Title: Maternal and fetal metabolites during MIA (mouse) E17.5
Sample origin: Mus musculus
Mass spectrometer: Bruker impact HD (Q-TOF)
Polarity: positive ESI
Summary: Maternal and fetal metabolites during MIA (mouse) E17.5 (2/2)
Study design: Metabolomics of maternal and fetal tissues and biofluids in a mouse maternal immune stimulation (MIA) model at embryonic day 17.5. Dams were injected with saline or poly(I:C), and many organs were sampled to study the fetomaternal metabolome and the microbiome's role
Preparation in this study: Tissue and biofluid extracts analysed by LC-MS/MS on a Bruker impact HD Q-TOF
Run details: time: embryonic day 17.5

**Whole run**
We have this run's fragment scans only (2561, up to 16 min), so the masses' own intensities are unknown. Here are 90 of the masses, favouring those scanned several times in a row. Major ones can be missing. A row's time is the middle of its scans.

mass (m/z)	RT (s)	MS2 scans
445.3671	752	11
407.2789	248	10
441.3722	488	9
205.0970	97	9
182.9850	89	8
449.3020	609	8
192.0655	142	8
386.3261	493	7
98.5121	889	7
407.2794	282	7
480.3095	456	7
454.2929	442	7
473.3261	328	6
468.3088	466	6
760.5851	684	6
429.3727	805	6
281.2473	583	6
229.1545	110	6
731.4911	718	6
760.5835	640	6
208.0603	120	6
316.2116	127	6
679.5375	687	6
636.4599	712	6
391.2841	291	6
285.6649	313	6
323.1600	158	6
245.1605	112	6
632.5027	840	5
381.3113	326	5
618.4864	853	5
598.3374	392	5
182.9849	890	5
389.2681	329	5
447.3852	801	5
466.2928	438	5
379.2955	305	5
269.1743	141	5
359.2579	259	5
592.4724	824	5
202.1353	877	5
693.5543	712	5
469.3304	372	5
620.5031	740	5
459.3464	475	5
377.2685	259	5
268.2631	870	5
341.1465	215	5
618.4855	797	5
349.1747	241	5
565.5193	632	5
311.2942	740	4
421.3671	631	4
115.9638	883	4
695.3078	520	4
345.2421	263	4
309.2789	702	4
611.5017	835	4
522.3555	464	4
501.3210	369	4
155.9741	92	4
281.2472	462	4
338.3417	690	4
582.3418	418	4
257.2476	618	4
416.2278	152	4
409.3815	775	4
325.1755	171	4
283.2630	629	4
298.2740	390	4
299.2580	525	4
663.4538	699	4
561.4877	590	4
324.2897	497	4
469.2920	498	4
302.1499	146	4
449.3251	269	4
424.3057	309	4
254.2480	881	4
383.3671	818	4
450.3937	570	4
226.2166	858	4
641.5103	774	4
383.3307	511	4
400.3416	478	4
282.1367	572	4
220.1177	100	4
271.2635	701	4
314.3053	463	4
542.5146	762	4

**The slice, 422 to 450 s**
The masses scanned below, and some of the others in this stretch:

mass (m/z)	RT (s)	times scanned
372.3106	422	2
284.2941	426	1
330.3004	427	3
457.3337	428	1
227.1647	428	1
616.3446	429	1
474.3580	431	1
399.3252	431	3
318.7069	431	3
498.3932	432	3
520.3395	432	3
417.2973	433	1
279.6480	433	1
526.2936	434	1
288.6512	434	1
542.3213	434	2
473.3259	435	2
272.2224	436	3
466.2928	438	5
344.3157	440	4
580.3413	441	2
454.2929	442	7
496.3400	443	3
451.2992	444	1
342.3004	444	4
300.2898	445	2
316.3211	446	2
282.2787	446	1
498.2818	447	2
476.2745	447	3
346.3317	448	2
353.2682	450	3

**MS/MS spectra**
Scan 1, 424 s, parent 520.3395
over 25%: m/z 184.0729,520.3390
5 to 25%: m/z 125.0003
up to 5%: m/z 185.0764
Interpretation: A weak lead: LPC 18:2, C26H50NO7P, [M+H]+. This scan alone may not settle the call. Confidence 0.69.
Annotated peaks:
520.3390 precursor
184.0729 C5H15NO4P+
125.0003 C2H6O4P+

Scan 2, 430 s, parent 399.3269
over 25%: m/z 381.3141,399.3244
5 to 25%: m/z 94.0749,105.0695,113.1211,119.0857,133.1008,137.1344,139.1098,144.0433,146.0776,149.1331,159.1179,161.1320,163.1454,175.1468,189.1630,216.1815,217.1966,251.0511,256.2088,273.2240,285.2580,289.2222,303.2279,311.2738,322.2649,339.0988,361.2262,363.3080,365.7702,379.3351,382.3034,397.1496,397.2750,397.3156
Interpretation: The ion is C27H43O2+. This scan alone may not settle the call.

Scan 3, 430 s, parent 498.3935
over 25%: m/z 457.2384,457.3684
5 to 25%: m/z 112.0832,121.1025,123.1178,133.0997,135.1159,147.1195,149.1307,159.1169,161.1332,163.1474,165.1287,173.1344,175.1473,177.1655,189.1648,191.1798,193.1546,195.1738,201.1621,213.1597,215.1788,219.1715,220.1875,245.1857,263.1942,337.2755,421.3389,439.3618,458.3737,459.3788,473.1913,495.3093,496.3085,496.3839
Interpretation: Ion formula probably C32H52NO3+. Another ion of the same compound would help confirm this.

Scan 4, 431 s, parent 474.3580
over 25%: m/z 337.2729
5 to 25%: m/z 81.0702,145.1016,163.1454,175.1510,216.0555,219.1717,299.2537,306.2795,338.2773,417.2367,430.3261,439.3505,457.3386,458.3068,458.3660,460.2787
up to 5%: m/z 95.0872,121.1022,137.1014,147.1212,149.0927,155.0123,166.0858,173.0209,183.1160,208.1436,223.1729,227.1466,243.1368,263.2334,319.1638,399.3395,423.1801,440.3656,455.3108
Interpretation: The ion is C29H48NO4+. Confidence 0.93.
Annotated peaks:
337.2729 C21H37O3+
306.2795 C20H36NO+
243.1368 C16H19O2+
183.1160 C14H15+
145.1016 C11H13+
81.0702 C6H9+

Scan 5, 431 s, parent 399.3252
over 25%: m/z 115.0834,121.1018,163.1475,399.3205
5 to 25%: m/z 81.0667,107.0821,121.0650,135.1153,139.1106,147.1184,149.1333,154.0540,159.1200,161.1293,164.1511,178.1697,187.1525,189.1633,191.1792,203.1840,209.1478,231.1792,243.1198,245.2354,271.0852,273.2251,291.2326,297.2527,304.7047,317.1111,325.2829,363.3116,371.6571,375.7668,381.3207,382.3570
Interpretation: Small ions: 163.1475 C12H19+, 121.0650 C8H9O+. No confident formula. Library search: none.

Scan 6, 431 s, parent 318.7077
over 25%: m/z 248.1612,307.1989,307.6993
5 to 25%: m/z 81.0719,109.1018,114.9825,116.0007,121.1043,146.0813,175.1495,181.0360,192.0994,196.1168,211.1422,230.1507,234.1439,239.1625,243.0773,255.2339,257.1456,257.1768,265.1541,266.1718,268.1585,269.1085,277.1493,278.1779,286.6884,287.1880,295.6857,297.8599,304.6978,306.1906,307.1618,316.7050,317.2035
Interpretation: No confident formula. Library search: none.

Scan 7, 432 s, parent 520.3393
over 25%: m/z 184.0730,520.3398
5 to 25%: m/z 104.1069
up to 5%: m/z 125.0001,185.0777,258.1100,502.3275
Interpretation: [M+H]+ of LPC 18:2, C26H50NO7P (rule-based lipid annotation).
Annotated peaks:
520.3398 precursor
502.3275 C26H49NO6P+ (loss of H2O)
184.0730 C5H15NO4P+
125.0001 C2H6O4P+
104.1069 C5H14NO+

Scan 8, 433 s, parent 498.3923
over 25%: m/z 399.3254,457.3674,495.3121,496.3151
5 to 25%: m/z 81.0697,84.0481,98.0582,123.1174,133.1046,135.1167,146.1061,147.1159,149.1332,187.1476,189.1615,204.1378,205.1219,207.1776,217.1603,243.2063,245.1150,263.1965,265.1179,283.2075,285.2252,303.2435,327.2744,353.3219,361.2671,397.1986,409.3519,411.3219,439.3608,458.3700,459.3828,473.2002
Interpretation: Small ions: 135.1167 C10H15+, 81.0697 C6H9+. No confident formula. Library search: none.

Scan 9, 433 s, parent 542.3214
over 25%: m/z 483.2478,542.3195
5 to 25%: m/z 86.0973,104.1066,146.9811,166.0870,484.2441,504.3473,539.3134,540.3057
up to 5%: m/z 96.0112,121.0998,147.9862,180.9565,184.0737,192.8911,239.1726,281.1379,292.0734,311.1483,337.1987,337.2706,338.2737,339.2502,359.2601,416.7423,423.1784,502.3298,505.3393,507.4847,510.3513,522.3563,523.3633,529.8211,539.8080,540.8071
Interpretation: Comes out with scan 7, and the two masses fit one molecule, C26H50NO7P, as [M+H]+ there and [M+Na]+ here. A weak lead: LPC 18:2, C26H50NO7P, [M+Na]+. Confidence 0.63.
Annotated peaks:
542.3195 precursor
502.3298 C26H49NO6P+ (loss of HNaO)
484.2441 C22H40NNaO7P+ (loss of C4H10)
483.2478 C23H41NaO7P+ (loss of C3H9N)
339.2502 C18H36NaO4+
337.2706 C19H38NaO3+
166.0870 C9H12NO2+
146.9811 C2H5NaO4P+
104.1066 C5H14NO+
86.0973 C5H12N+

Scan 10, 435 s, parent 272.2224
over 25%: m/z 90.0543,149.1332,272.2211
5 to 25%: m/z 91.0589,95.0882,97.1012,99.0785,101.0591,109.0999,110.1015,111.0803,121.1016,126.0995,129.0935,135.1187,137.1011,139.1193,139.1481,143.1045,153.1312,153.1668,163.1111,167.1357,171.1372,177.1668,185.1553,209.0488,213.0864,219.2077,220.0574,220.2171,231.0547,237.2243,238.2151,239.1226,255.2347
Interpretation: C15H30NO3+; most likely C15H29NO3 as [M+H]+. No structure assigned. Confidence 0.72.
Candidates for C15H29NO3 [M+H]+, with the chance of each:
2-(dodecanoylamino)propanoic acid, CCCCCCCCCCCC(=O)NC(C)C(=O)O: 7%
N-Dodecanoyl-N-methylglycine, CCCCCCCCCCCC(=O)N(C)CC(=O)O: 4%
something else: 89%
Annotated peaks:
272.2211 precursor
171.1372 C10H19O2+
149.1332 C11H17+
139.1481 C10H19+
121.1016 C9H13+
111.0803 C7H11O+
101.0591 C5H9O2+
97.1012 C7H13+
90.0543 C3H8NO2+

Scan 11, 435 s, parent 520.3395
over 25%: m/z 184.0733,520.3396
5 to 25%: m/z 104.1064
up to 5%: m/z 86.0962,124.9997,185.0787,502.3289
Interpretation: LPC 18:2, C26H50NO7P, [M+H]+; lysophosphatidylcholine by its class-specific fragments.
Annotated peaks:
520.3396 precursor
502.3289 C26H49NO6P+ (loss of H2O)
184.0733 C5H15NO4P+
124.9997 C2H6O4P+
104.1064 C5H14NO+

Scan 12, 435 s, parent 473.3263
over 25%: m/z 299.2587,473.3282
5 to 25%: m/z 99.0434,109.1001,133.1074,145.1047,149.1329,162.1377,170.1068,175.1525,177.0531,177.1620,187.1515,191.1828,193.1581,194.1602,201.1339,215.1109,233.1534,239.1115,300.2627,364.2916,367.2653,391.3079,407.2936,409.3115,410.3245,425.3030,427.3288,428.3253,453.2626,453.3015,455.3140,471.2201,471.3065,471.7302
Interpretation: The ion is C29H45O5+.

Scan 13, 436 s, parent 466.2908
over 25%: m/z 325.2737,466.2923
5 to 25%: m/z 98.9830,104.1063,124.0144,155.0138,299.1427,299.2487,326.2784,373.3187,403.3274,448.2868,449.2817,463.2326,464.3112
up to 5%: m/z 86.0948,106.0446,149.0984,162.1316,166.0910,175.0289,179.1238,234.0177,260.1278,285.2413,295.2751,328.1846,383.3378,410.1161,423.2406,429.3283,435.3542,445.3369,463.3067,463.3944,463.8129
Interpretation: lysophosphatidylethanolamine; LPE 17:1; C22H44NO7P; [M+H]+.
Annotated peaks:
466.2923 precursor
325.2737 C20H37O3+
285.2413 C17H33O3+

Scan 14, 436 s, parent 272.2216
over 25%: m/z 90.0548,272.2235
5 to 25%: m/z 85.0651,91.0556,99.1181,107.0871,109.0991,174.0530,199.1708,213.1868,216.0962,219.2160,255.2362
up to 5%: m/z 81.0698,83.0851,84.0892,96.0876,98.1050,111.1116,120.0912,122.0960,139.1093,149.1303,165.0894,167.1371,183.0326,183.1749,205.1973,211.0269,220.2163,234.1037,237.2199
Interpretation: C15H30NO3+; most likely C15H29NO3 as [M+H]+. No structure assigned. Confidence 0.93.
Annotated peaks:
272.2235 precursor
183.1749 C12H23O+ (loss of C3H7NO2)
90.0548 C3H8NO2+
85.0651 C5H9O+
81.0698 C6H9+

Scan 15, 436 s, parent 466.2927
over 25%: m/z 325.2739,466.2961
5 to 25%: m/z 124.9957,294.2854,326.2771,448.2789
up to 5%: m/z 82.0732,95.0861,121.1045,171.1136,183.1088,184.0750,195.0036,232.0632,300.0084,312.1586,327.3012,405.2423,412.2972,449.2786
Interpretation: LPE 17:1, C22H44NO7P, [M+H]+; lysophosphatidylethanolamine by its class-specific fragments.
Annotated peaks:
466.2961 precursor
325.2739 C20H37O3+

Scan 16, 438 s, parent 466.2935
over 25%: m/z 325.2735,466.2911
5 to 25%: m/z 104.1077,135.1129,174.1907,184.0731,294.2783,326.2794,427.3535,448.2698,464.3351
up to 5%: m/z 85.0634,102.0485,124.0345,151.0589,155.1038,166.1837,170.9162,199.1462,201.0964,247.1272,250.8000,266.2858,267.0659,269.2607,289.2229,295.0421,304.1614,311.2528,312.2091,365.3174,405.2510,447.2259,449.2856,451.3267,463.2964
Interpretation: Ion formula probably C22H45NO7P+. Confidence 0.87.
Annotated peaks:
466.2911 precursor
325.2735 C20H37O3+
294.2783 C19H36NO+
184.0731 C5H15NO4P+
104.1077 C5H14NO+

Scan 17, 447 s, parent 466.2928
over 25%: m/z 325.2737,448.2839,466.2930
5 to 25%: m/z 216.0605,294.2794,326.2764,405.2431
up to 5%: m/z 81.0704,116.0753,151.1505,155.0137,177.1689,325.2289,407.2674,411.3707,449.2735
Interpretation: lysophosphatidylethanolamine; LPE 17:1; C22H44NO7P; [M+H]+.
Annotated peaks:
466.2930 precursor
325.2737 C20H37O3+
294.2794 C19H36NO+

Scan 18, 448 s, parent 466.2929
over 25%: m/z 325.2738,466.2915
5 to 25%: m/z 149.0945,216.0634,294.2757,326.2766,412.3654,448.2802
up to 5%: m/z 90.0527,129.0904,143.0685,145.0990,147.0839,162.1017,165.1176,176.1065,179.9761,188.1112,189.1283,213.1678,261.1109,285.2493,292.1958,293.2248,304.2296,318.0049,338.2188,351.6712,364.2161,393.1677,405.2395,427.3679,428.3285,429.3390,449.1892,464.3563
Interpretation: Fragments are those of a lysophosphatidylethanolamine. Mass fits LPE 17:1, C22H44NO7P, as [M+H]+.
Annotated peaks:
466.2915 precursor
448.2802 C22H43NO6P+ (loss of H2O)
405.2395 C20H38O6P+ (loss of C2H7NO)
325.2738 C20H37O3+
216.0634 C5H15NO6P+

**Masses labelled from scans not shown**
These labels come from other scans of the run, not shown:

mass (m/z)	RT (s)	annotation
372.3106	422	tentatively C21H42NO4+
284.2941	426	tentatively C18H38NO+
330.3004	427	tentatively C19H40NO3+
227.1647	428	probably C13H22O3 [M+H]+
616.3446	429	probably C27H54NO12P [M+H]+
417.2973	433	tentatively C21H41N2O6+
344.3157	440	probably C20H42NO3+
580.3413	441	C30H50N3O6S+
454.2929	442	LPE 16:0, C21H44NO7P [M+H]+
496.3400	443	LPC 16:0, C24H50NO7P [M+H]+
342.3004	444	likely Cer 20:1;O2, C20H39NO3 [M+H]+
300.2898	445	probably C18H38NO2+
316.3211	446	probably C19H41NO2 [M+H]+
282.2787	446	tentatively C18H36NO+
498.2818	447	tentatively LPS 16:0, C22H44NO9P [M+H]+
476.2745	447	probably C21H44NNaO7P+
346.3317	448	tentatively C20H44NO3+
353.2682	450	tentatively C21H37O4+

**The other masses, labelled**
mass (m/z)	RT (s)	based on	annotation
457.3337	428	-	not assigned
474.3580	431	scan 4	C29H48NO4+
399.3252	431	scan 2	probably C27H43O2+
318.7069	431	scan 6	not assigned
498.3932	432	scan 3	tentatively C32H52NO3+
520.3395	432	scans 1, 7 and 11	LPC 18:2, C26H50NO7P [M+H]+
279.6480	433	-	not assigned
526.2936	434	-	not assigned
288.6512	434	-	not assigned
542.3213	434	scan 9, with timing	probably [M+Na]+ of the molecule that gives 520.3395 (LPC 18:2)
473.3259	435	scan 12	probably C29H45O5+
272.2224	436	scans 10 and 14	probably C15H29NO3 [M+H]+
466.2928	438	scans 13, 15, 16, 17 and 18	LPE 17:1, C22H44NO7P [M+H]+
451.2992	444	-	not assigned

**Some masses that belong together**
- At 432 s, 2 masses probably come from one molecule, LPC 18:2 (C26H50NO7P): 520.3395 [M+H]+ and 542.3213 [M+Na]+.